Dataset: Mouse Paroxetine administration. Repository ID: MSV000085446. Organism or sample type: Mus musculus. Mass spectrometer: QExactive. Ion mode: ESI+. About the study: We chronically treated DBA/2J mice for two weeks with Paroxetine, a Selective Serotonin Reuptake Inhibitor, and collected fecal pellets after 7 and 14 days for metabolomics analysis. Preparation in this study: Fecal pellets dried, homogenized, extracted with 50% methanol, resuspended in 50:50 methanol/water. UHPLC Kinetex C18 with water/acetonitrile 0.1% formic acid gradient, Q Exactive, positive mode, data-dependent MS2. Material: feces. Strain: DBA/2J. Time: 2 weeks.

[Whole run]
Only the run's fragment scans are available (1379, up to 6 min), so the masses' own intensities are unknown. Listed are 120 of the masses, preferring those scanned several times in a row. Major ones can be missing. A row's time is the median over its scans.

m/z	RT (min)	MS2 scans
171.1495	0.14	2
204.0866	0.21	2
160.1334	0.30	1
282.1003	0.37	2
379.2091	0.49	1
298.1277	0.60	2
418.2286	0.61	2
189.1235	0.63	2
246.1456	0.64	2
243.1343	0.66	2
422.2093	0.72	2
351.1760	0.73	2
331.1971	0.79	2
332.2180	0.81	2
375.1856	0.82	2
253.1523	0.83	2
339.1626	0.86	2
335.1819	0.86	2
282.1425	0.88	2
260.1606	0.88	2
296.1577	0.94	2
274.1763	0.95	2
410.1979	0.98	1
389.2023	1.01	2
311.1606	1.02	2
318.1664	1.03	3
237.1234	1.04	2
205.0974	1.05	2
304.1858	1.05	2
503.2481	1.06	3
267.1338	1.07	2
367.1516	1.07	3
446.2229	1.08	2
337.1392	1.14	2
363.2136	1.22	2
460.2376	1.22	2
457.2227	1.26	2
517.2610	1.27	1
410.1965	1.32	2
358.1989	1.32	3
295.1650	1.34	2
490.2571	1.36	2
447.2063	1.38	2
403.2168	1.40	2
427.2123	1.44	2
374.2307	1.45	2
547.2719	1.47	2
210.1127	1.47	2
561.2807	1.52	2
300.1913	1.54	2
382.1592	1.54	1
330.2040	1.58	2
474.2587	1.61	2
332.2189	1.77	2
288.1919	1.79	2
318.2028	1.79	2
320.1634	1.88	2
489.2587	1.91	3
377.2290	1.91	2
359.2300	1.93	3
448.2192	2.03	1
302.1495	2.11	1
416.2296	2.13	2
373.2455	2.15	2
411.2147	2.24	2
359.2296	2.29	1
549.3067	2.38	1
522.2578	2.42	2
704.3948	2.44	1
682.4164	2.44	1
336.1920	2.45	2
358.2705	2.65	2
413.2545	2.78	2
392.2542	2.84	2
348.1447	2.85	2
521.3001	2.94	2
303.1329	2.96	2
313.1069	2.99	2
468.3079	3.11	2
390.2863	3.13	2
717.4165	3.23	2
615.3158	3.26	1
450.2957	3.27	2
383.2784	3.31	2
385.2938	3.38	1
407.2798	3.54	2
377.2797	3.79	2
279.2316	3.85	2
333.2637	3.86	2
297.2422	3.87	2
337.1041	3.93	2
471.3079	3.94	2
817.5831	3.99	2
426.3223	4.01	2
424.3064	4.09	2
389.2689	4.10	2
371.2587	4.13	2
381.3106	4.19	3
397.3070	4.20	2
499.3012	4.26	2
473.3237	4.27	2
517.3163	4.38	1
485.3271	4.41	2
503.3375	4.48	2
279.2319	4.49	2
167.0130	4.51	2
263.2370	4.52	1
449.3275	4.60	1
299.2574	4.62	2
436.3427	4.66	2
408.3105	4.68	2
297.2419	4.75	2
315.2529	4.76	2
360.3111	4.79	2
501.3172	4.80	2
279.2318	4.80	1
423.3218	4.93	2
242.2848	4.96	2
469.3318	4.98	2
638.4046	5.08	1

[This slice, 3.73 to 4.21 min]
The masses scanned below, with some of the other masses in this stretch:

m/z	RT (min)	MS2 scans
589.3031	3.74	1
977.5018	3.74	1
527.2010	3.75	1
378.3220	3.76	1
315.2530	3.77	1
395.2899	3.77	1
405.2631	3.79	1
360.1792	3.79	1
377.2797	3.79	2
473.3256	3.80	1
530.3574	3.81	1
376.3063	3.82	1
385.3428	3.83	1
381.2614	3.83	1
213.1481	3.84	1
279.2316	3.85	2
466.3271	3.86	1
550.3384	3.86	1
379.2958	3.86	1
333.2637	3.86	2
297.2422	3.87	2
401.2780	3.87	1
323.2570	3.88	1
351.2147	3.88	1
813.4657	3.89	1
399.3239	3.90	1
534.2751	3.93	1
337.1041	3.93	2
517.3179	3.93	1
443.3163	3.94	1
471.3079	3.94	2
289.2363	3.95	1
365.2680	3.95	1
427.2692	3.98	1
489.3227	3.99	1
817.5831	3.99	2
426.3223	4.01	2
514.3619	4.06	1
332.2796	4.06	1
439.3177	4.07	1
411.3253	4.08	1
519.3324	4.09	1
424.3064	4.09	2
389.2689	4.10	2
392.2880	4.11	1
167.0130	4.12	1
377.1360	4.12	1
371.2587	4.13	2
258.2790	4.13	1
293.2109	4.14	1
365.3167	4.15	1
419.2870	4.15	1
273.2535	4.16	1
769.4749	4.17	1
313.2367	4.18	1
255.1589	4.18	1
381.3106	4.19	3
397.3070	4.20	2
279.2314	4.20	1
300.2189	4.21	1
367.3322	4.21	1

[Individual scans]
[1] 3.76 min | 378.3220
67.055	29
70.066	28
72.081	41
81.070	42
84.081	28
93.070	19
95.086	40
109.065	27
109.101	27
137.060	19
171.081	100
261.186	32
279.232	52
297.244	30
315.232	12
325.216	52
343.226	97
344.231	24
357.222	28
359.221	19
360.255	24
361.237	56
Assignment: Ion formula probably C20H44NO5+. A better scan would help confirm this.

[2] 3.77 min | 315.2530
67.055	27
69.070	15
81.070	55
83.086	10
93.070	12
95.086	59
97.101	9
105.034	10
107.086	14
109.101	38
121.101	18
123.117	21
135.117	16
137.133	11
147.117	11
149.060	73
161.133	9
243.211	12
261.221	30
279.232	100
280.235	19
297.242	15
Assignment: A weak lead: FA 18:1;O2, C18H34O4, [M+H]+.
Fragment ions:
- 297.242: C18H33O3+ loss of H2O
- 279.232: C18H31O2+ loss of 2 H2O
- 261.221: C18H29O+ loss of 3 H2O
- 243.211: C18H27+
- 161.133: C12H17+
- 147.117: C11H15+
- 137.133: C10H17+
- 135.117: C10H15+
- 123.117: C9H15+
- 121.101: C9H13+
- 109.101: C8H13+
- 107.086: C8H11+
- 105.034: C7H5O+
- 97.101: C7H13+
- 95.086: C7H11+
- 93.070: C7H9+
- 83.086: C6H11+
- 81.070: C6H9+
- 69.070: C5H9+
- 67.055: C5H7+

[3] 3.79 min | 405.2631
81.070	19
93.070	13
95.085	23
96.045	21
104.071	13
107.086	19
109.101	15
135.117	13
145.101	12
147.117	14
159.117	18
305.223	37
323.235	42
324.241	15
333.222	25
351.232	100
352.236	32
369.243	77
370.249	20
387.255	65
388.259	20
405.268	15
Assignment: Likely formula C24H36O5 ([M+H]+, ion C24H37O5+).
Fragment ions:
- 405.268: C24H37O5+ (precursor)
- 387.255: C24H35O4+ loss of H2O
- 369.243: C24H33O3+ loss of 2 H2O
- 351.232: C24H31O2+ loss of 3 H2O
- 333.222: C24H29O+
- 159.117: C12H15+
- 147.117: C11H15+
- 145.101: C11H13+
- 135.117: C10H15+
- 109.101: C8H13+
- 107.086: C8H11+
- 95.085: C7H11+
- 93.070: C7H9+
- 81.070: C6H9+
Chance of each structure for C24H36O5 [M+H]+:
- 12alpha-hydroxy-3,7-diketocholanic acid, CC(CCC(=O)O)C1CCC2C3C(=O)CC4CC(=O)CCC4(C)C3CC(O)C12C: 0.15
- 3alpha,12alpha-Dihydroxy-6-oxo-5beta-chol-7-en-24-oic Acid, CC(CCC(=O)O)C1CCC2C3=CC(=O)C4CC(O)CCC4(C)C3CC(O)C21C: 0.09
- 6,7-diketolithocholic acid, CC(CCC(=O)O)C1CCC2C3C(=O)C(=O)C4CC(O)CCC4(C)C3CCC12C: 0.04
- 3alpha-Hydroxy-1,7-dioxo-5beta-cholan-24-oic Acid, CC(CCC(=O)O)C1CCC2C3C(=O)CC4CC(O)CC(=O)C4(C)C3CCC12C: 0.04
- 2beta,3beta-Dihydroxy-6-oxo-5alpha-chol-7-en-24-oic acid, CC(CCC(=O)O)C1CCC2C3=CC(=O)C4CC(O)C(O)CC4(C)C3CCC21C: 0.03
- none of these: 0.65

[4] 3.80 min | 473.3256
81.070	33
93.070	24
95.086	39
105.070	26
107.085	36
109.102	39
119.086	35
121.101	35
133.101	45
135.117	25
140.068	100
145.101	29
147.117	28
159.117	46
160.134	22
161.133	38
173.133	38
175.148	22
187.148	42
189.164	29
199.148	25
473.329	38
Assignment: By mass alone: 173.133 C13H17+, 161.133 C12H17+, 160.134 C8H18NO2+, 159.117 C12H15+, 147.117 C11H15+, 145.101 C11H13+, 135.117 C10H15+, 133.101 C10H13+, 121.101 C9H13+, 119.086 C9H11+, 109.102 C8H13+, 107.085 C8H11+, 105.070 C8H9+, 95.086 C7H11+, 93.070 C7H9+, 81.070 C6H9+.

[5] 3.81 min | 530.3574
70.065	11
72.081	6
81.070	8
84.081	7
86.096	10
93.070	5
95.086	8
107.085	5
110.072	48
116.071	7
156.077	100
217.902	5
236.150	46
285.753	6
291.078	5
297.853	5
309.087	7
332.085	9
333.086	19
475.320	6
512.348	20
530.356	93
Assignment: [M+H]+ of C30H47N3O5; a weak lead is His-CDCA, CC(CCC(=O)NC(Cc1cnc[nH]1)C(=O)O)C1CCC2C3C(O)CC4CC(O)CCC4(C)C3CCC12C or something close to it. Class: Steroids and steroid derivatives.
Fragment ions:
- 530.356: C30H48N3O5+ (precursor)
- 512.348: C30H46N3O4+ loss of H2O
- 236.150: C10H22NO5+
- 156.077: C6H10N3O2+
- 116.071: C5H10NO2+
- 110.072: C5H8N3+
- 107.085: C8H11+
- 95.086: C7H11+
- 93.070: C7H9+
- 86.096: C5H12N+
- 84.081: C5H10N+
- 81.070: C6H9+
- 72.081: C4H10N+
- 70.065: C4H8N+

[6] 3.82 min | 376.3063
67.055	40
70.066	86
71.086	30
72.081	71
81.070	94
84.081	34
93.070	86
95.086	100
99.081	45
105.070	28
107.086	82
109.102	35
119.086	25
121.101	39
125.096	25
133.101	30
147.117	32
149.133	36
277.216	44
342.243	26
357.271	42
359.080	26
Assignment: Ion formula probably C20H42NO5+.
Fragment ions:
- 277.216: C18H29O2+
- 149.133: C11H17+
- 147.117: C11H15+
- 133.101: C10H13+
- 125.096: C8H13O+
- 121.101: C9H13+
- 119.086: C9H11+
- 109.102: C8H13+
- 107.086: C8H11+
- 105.070: C8H9+
- 99.081: C6H11O+
- 95.086: C7H11+
- 93.070: C7H9+
- 81.070: C6H9+
- 71.086: C5H11+
- 67.055: C5H7+

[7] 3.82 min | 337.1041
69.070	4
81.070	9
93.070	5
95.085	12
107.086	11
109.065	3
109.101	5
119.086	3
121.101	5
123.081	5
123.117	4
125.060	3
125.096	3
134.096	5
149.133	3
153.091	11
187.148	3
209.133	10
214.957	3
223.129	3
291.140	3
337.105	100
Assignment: Ion formula probably C18H18NaO5+.
Fragment ions:
- 337.105: C18H18NaO5+ (precursor)
- 209.133: C16H17+
- 153.091: C9H13O2+
- 125.096: C8H13O+
- 125.060: C7H9O2+
- 123.081: C8H11O+
- 121.101: C9H13+
- 119.086: C9H11+
- 109.101: C8H13+
- 109.065: C7H9O+
- 107.086: C8H11+
- 95.085: C7H11+
- 93.070: C7H9+
- 81.070: C6H9+
- 69.070: C5H9+

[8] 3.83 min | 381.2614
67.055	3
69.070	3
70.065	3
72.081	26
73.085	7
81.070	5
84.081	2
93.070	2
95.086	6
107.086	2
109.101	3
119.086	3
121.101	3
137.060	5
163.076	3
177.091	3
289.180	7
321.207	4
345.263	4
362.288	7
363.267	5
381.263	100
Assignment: By mass alone: 121.101 C9H13+, 119.086 C9H11+, 109.101 C8H13+, 107.086 C8H11+, 95.086 C7H11+, 93.070 C7H9+, 84.081 C5H10N+, 81.070 C6H9+, 72.081 C4H10N+, 70.065 C4H8N+, 69.070 C5H9+, 67.055 C5H7+.

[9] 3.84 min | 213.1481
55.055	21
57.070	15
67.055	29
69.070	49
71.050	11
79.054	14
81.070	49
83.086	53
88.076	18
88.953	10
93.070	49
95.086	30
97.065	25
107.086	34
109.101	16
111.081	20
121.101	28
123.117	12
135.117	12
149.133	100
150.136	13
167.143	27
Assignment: The ion is C12H21O3+.
Fragment ions:
- 167.143: C11H19O+ loss of CH2O2
- 149.133: C11H17+ loss of CH2O2 + H2O
- 135.117: C10H15+ loss of C2H6O3
- 123.117: C9H15+ loss of C3H6O3
- 121.101: C9H13+ loss of C3H8O3
- 111.081: C7H11O+
- 109.101: C8H13+
- 107.086: C8H11+
- 97.065: C6H9O+
- 95.086: C7H11+
- 93.070: C7H9+
- 83.086: C6H11+
- 81.070: C6H9+
- 79.054: C6H7+
- 71.050: C4H7O+
- 69.070: C5H9+
- 67.055: C5H7+
- 57.070: C4H9+
- 55.055: C4H7+

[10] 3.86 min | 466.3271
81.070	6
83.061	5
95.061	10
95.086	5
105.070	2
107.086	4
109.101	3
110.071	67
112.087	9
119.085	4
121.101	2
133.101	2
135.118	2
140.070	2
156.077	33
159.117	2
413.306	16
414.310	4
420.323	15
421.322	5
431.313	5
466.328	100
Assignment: Ion formula probably C25H44N3O5+.
Fragment ions:
- 466.328: C25H44N3O5+ (precursor)
- 420.323: C24H42N3O3+ loss of CH2O2
- 413.306: C25H39N3O2+•
- 156.077: C6H10N3O2+
- 119.085: C9H11+
- 112.087: C5H10N3+
- 110.071: C5H8N3+
- 109.101: C8H13+
- 107.086: C8H11+
- 95.086: C7H11+
- 95.061: C5H7N2+
- 83.061: C4H7N2+
- 81.070: C6H9+
Chance of each structure for C25H43N3O5 [M+H]+:
- O=C(O)CCCCCCCCCCCCCCCCCC(=O)NC(Cc1cnc[nH]1)C(=O)O (in silico): 0.10
- none of these: 0.90

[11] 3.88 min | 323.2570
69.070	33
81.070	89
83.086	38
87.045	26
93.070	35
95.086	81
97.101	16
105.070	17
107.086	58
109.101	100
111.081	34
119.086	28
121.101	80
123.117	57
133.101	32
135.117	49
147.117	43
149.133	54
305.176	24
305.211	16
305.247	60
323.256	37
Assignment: The ion is C20H35O3+.
Fragment ions:
- 323.256: C20H35O3+ (precursor)
- 305.247: C20H33O2+ loss of H2O
- 149.133: C11H17+
- 147.117: C11H15+
- 135.117: C10H15+
- 133.101: C10H13+
- 123.117: C9H15+
- 121.101: C9H13+
- 119.086: C9H11+
- 111.081: C7H11O+
- 109.101: C8H13+
- 107.086: C8H11+
- 105.070: C8H9+
- 97.101: C7H13+
- 95.086: C7H11+
- 93.070: C7H9+
- 87.045: C4H7O2+
- 83.086: C6H11+
- 81.070: C6H9+
- 69.070: C5H9+

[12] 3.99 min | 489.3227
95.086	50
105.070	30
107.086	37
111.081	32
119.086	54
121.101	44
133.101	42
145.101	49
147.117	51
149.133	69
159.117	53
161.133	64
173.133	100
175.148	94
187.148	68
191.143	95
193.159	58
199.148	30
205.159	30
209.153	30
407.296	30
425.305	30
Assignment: Likely formula C29H44O6 ([M+H]+, ion C29H45O6+).
Fragment ions:
- 425.305: C28H41O3+ loss of CH2O2 + H2O
- 407.296: C28H39O2+
- 209.153: C13H21O2+
- 205.159: C14H21O+
- 199.148: C15H19+
- 193.159: C13H21O+
- 191.143: C13H19O+
- 187.148: C14H19+
- 175.148: C13H19+
- 173.133: C13H17+
- 161.133: C12H17+
- 159.117: C12H15+
- 149.133: C11H17+
- 147.117: C11H15+
- 145.101: C11H13+
- 133.101: C10H13+
- 121.101: C9H13+
- 119.086: C9H11+
- 111.081: C7H11O+
- 107.086: C8H11+
- 105.070: C8H9+
- 95.086: C7H11+
Chance of each structure for C29H44O6 [M+H]+:
- CC1(C)CCC2(C(=O)O)CCC3=C(CCC4C3(C)CCC3C4(C)CC(O)C(O)C3(C)C(=O)O)C2C1: 0.16
- none of these: 0.84

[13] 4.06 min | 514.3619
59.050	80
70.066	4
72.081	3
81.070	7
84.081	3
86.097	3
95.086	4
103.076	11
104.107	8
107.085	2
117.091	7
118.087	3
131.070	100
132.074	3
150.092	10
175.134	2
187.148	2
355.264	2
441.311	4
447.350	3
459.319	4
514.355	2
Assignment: Likely formula C24H48O10 ([M+NH4]+, ion C24H52NO10+).
Fragment ions:
- 514.355: C24H52NO10+ (precursor)
- 150.092: C9H12NO+
- 131.070: C6H11O3+
- 117.091: C6H13O2+
- 103.076: C5H11O2+
- 95.086: C7H11+
- 81.070: C6H9+
- 59.050: C3H7O+
Chance of each structure for C24H48O10 [M+NH4]+:
- CC(O)COC(C)COC(C)COC(C)COC(C)COC(C)COC(C)COC(C)C(=O)O (in silico): 0.16
- CC(O)COC(C)COC(C)COC(C)C(=O)OC(C)COC(C)COC(C)COC(C)CO: 0.08
- CC(O)COC(C)COC(C)COC(C)COC(C)COC(C)COC(C)COCCC(=O)O: 0.04
- none of these: 0.72

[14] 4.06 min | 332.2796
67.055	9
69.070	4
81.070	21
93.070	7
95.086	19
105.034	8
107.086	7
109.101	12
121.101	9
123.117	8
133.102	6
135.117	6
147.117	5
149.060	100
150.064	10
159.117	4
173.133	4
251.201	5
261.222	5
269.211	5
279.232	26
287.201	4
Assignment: Likely formula C18H34O4 ([M+NH4]+, ion C18H38NO4+).

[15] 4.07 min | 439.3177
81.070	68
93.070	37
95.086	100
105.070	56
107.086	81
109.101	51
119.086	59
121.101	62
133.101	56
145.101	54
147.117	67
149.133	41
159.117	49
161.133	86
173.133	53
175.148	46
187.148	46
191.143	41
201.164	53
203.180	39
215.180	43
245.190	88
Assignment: Ion formula probably C24H43N2O5+. Another ion of the same compound would help confirm this.
Fragment ions:
- 245.190: C17H25O+
- 215.180: C16H23+
- 203.180: C15H23+
- 201.164: C15H21+
- 191.143: C13H19O+
- 187.148: C14H19+
- 175.148: C13H19+
- 173.133: C13H17+
- 161.133: C12H17+
- 159.117: C12H15+
- 149.133: C11H17+
- 147.117: C11H15+
- 145.101: C11H13+
- 133.101: C10H13+
- 121.101: C9H13+
- 119.086: C9H11+
- 109.101: C8H13+
- 107.086: C8H11+
- 105.070: C8H9+
- 95.086: C7H11+
- 93.070: C7H9+
- 81.070: C6H9+

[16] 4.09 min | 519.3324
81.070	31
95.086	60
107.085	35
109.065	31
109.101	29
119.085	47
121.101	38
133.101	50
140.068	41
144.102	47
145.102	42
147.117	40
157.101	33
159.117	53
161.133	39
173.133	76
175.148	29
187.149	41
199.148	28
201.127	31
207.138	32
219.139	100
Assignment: By mass alone: 173.133 C13H17+, 161.133 C12H17+, 159.117 C12H15+, 157.101 C12H13+, 147.117 C11H15+, 145.102 C11H13+, 133.101 C10H13+, 121.101 C9H13+, 119.085 C9H11+, 109.101 C8H13+, 107.085 C8H11+, 95.086 C7H11+, 81.070 C6H9+.

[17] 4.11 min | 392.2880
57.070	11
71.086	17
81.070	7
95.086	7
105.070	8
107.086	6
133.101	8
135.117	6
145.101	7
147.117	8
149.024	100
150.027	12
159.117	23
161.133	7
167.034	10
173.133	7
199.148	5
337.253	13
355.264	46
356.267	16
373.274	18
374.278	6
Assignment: By mass alone: 173.133 C13H17+, 161.133 C12H17+, 159.117 C12H15+, 147.117 C11H15+, 145.101 C11H13+, 135.117 C10H15+, 133.101 C10H13+, 107.086 C8H11+, 105.070 C8H9+, 95.086 C7H11+, 81.070 C6H9+, 71.086 C5H11+, 57.070 C4H9+.

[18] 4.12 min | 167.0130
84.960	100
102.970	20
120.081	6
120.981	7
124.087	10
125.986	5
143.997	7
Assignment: Reads as calcium adduct ion (CaC5H7N2O2+).

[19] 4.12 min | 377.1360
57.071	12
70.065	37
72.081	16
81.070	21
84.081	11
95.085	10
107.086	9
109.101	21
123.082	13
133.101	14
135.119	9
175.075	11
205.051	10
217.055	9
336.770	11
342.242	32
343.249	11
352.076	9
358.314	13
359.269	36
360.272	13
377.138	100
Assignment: By mass alone: 133.101 C10H13+, 109.101 C8H13+, 107.086 C8H11+, 95.085 C7H11+, 84.081 C5H10N+, 81.070 C6H9+, 72.081 C4H10N+, 70.065 C4H8N+, 57.071 C4H9+.

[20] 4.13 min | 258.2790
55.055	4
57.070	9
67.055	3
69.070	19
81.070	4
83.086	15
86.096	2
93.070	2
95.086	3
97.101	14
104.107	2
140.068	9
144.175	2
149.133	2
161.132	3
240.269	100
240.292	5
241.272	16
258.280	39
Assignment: Likely formula C16H35NO ([M+H]+, ion C16H36NO+).
Fragment ions:
- 258.280: C16H36NO+ (precursor)
- 240.269: C16H34N+ loss of H2O
- 97.101: C7H13+
- 83.086: C6H11+
- 69.070: C5H9+
- 57.070: C4H9+
- 55.055: C4H7+
Chance of each structure for C16H35NO [M+H]+:
- 1-aminohexadecan-2-ol, CCCCCCCCCCCCCCC(O)CN: 0.22
- CCCCCCCCCCCCC(O)CCCN (in silico): 0.03
- none of these: 0.75

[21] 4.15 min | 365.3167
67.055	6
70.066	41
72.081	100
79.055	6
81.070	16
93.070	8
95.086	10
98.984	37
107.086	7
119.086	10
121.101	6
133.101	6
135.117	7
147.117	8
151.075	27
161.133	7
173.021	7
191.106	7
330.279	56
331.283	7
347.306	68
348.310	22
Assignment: A weak lead: FA 18:3;O amide of putrescine, C22H40N2O2, [M+H]+.
Fragment ions:
- 347.306: C22H39N2O+ loss of H2O
- 330.279: C22H36NO+ loss of H2O + NH3
- 191.106: C12H15O2+
- 161.133: C12H17+
- 151.075: C9H11O2+
- 147.117: C11H15+
- 135.117: C10H15+
- 133.101: C10H13+
- 121.101: C9H13+
- 119.086: C9H11+
- 107.086: C8H11+
- 95.086: C7H11+
- 93.070: C7H9+
- 81.070: C6H9+
- 79.055: C6H7+
- 72.081: C4H10N+
- 70.066: C4H8N+
- 67.055: C5H7+

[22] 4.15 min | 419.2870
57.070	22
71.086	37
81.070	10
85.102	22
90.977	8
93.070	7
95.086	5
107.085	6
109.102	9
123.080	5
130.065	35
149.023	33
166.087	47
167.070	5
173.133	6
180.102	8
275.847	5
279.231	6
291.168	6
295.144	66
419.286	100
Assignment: Ion formula probably C22H40N2NaO4+. Another ion of the same compound would help confirm this.
Fragment ions:
- 419.286: C22H40N2NaO4+ (precursor)
- 291.168: C14H24N2NaO3+
- 180.102: C10H14NO2+
- 173.133: C13H17+
- 167.070: C9H11O3+
- 166.087: C9H12NO2+
- 149.023: C8H5O3+
- 130.065: C9H8N+
- 123.080: C8H11O+
- 109.102: C8H13+
- 107.085: C8H11+
- 95.086: C7H11+
- 93.070: C7H9+
- 85.102: C6H13+
- 81.070: C6H9+
- 71.086: C5H11+
- 57.070: C4H9+

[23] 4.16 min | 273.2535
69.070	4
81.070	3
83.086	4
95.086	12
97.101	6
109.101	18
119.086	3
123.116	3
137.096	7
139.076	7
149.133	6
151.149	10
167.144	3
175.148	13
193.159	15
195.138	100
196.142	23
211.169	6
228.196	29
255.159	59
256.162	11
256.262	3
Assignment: Precursor loses C2H7N to 228.196. By mass alone: 97.101 C7H13+.

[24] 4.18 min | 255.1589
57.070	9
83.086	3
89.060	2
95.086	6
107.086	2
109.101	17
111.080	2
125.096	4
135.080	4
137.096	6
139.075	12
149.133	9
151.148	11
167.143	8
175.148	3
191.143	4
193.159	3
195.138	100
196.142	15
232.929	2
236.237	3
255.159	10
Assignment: Likely formula C14H22O4 ([M+H]+, ion C14H23O4+).
Fragment ions:
- 255.159: C14H23O4+ (precursor)
- 195.138: C12H19O2+ loss of C2H4O2
- 167.143: C11H19O+ loss of C3H4O3
- 151.148: C11H19+
- 149.133: C11H17+
- 139.075: C8H11O2+
- 137.096: C9H13O+
- 135.080: C9H11O+
- 109.101: C8H13+
- 95.086: C7H11+
- 57.070: C4H9+

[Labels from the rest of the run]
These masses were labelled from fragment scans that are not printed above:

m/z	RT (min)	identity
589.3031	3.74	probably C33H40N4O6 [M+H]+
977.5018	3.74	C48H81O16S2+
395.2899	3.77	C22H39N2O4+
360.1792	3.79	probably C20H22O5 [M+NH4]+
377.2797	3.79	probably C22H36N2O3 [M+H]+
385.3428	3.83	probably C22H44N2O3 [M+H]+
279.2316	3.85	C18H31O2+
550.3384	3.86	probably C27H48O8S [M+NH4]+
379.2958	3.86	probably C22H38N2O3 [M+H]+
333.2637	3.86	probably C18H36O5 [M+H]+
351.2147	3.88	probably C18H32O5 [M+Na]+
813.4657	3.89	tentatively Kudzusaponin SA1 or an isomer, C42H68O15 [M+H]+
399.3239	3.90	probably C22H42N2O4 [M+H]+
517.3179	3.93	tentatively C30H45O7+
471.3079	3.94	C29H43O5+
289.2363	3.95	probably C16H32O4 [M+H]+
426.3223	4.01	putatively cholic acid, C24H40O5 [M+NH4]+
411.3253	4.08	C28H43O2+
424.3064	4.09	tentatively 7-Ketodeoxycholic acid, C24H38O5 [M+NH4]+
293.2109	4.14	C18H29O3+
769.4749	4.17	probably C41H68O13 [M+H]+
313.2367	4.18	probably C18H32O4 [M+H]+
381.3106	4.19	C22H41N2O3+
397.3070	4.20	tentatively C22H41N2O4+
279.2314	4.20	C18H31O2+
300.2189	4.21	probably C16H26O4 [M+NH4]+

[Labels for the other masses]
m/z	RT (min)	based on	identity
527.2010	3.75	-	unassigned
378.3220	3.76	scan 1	tentatively C20H44NO5+
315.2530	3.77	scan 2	tentatively FA 18:1;O2, C18H34O4 [M+H]+
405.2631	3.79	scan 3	probably C24H36O5 [M+H]+
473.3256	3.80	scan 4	unassigned
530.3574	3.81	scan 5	tentatively His-CDCA or an isomer, C30H47N3O5 [M+H]+
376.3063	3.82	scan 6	tentatively C20H42NO5+
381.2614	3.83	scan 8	unassigned
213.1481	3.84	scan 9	C12H21O3+
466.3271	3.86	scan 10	tentatively C25H44N3O5+
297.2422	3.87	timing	probably [M+H-2H2O]+ of the molecule that gives 333.2637 (C18H36O5)
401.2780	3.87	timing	probably [M+Na]+ of the molecule that gives 379.2958 (C22H38N2O3)
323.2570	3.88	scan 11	C20H35O3+
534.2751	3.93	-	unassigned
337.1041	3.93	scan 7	tentatively C18H18NaO5+
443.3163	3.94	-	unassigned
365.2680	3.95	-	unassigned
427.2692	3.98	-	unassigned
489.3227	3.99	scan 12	probably C29H44O6 [M+H]+
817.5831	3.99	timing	probably [2M+H]+ of the molecule that gives 426.3223 (putatively cholic acid)
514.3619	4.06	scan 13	probably C24H48O10 [M+NH4]+
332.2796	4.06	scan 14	probably C18H34O4 [M+NH4]+
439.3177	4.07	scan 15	tentatively C24H43N2O5+
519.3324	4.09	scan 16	unassigned
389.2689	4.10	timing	probably [M+H-H2O]+ of the molecule that gives 424.3064 (tentatively 7-Ketodeoxycholic acid)
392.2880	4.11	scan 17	unassigned
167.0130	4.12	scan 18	probably a calcium adduct ion
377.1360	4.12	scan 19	unassigned
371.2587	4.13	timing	probably [M+H-2H2O]+ of the molecule that gives 424.3064 (tentatively 7-Ketodeoxycholic acid)
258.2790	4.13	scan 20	probably C16H35NO [M+H]+
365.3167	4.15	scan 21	tentatively FA 18:3;O amide of putrescine, C22H40N2O2 [M+H]+
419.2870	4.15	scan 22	tentatively C22H40N2NaO4+
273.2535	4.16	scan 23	unassigned
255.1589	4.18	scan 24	probably C14H22O4 [M+H]+
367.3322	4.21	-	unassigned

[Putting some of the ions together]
- At 3.86 min, 2 masses probably come from one molecule, C22H38N2O3: 379.2958 [M+H]+ and 401.2780 [M+Na]+.
- At 3.86 min, 2 masses probably come from one molecule, C18H36O5: 333.2637 [M+H]+ and 297.2422 [M+H-2H2O]+.
- At 4.01 min, 2 masses probably come from one molecule, putatively cholic acid (C24H40O5): 426.3223 [M+NH4]+ and 817.5831 [2M+H]+.
- At 4.09 min, 3 masses probably come from one molecule, tentatively 7-Ketodeoxycholic acid (C24H38O5): 424.3064 [M+NH4]+, 389.2689 [M+H-H2O]+ and 371.2587 [M+H-2H2O]+.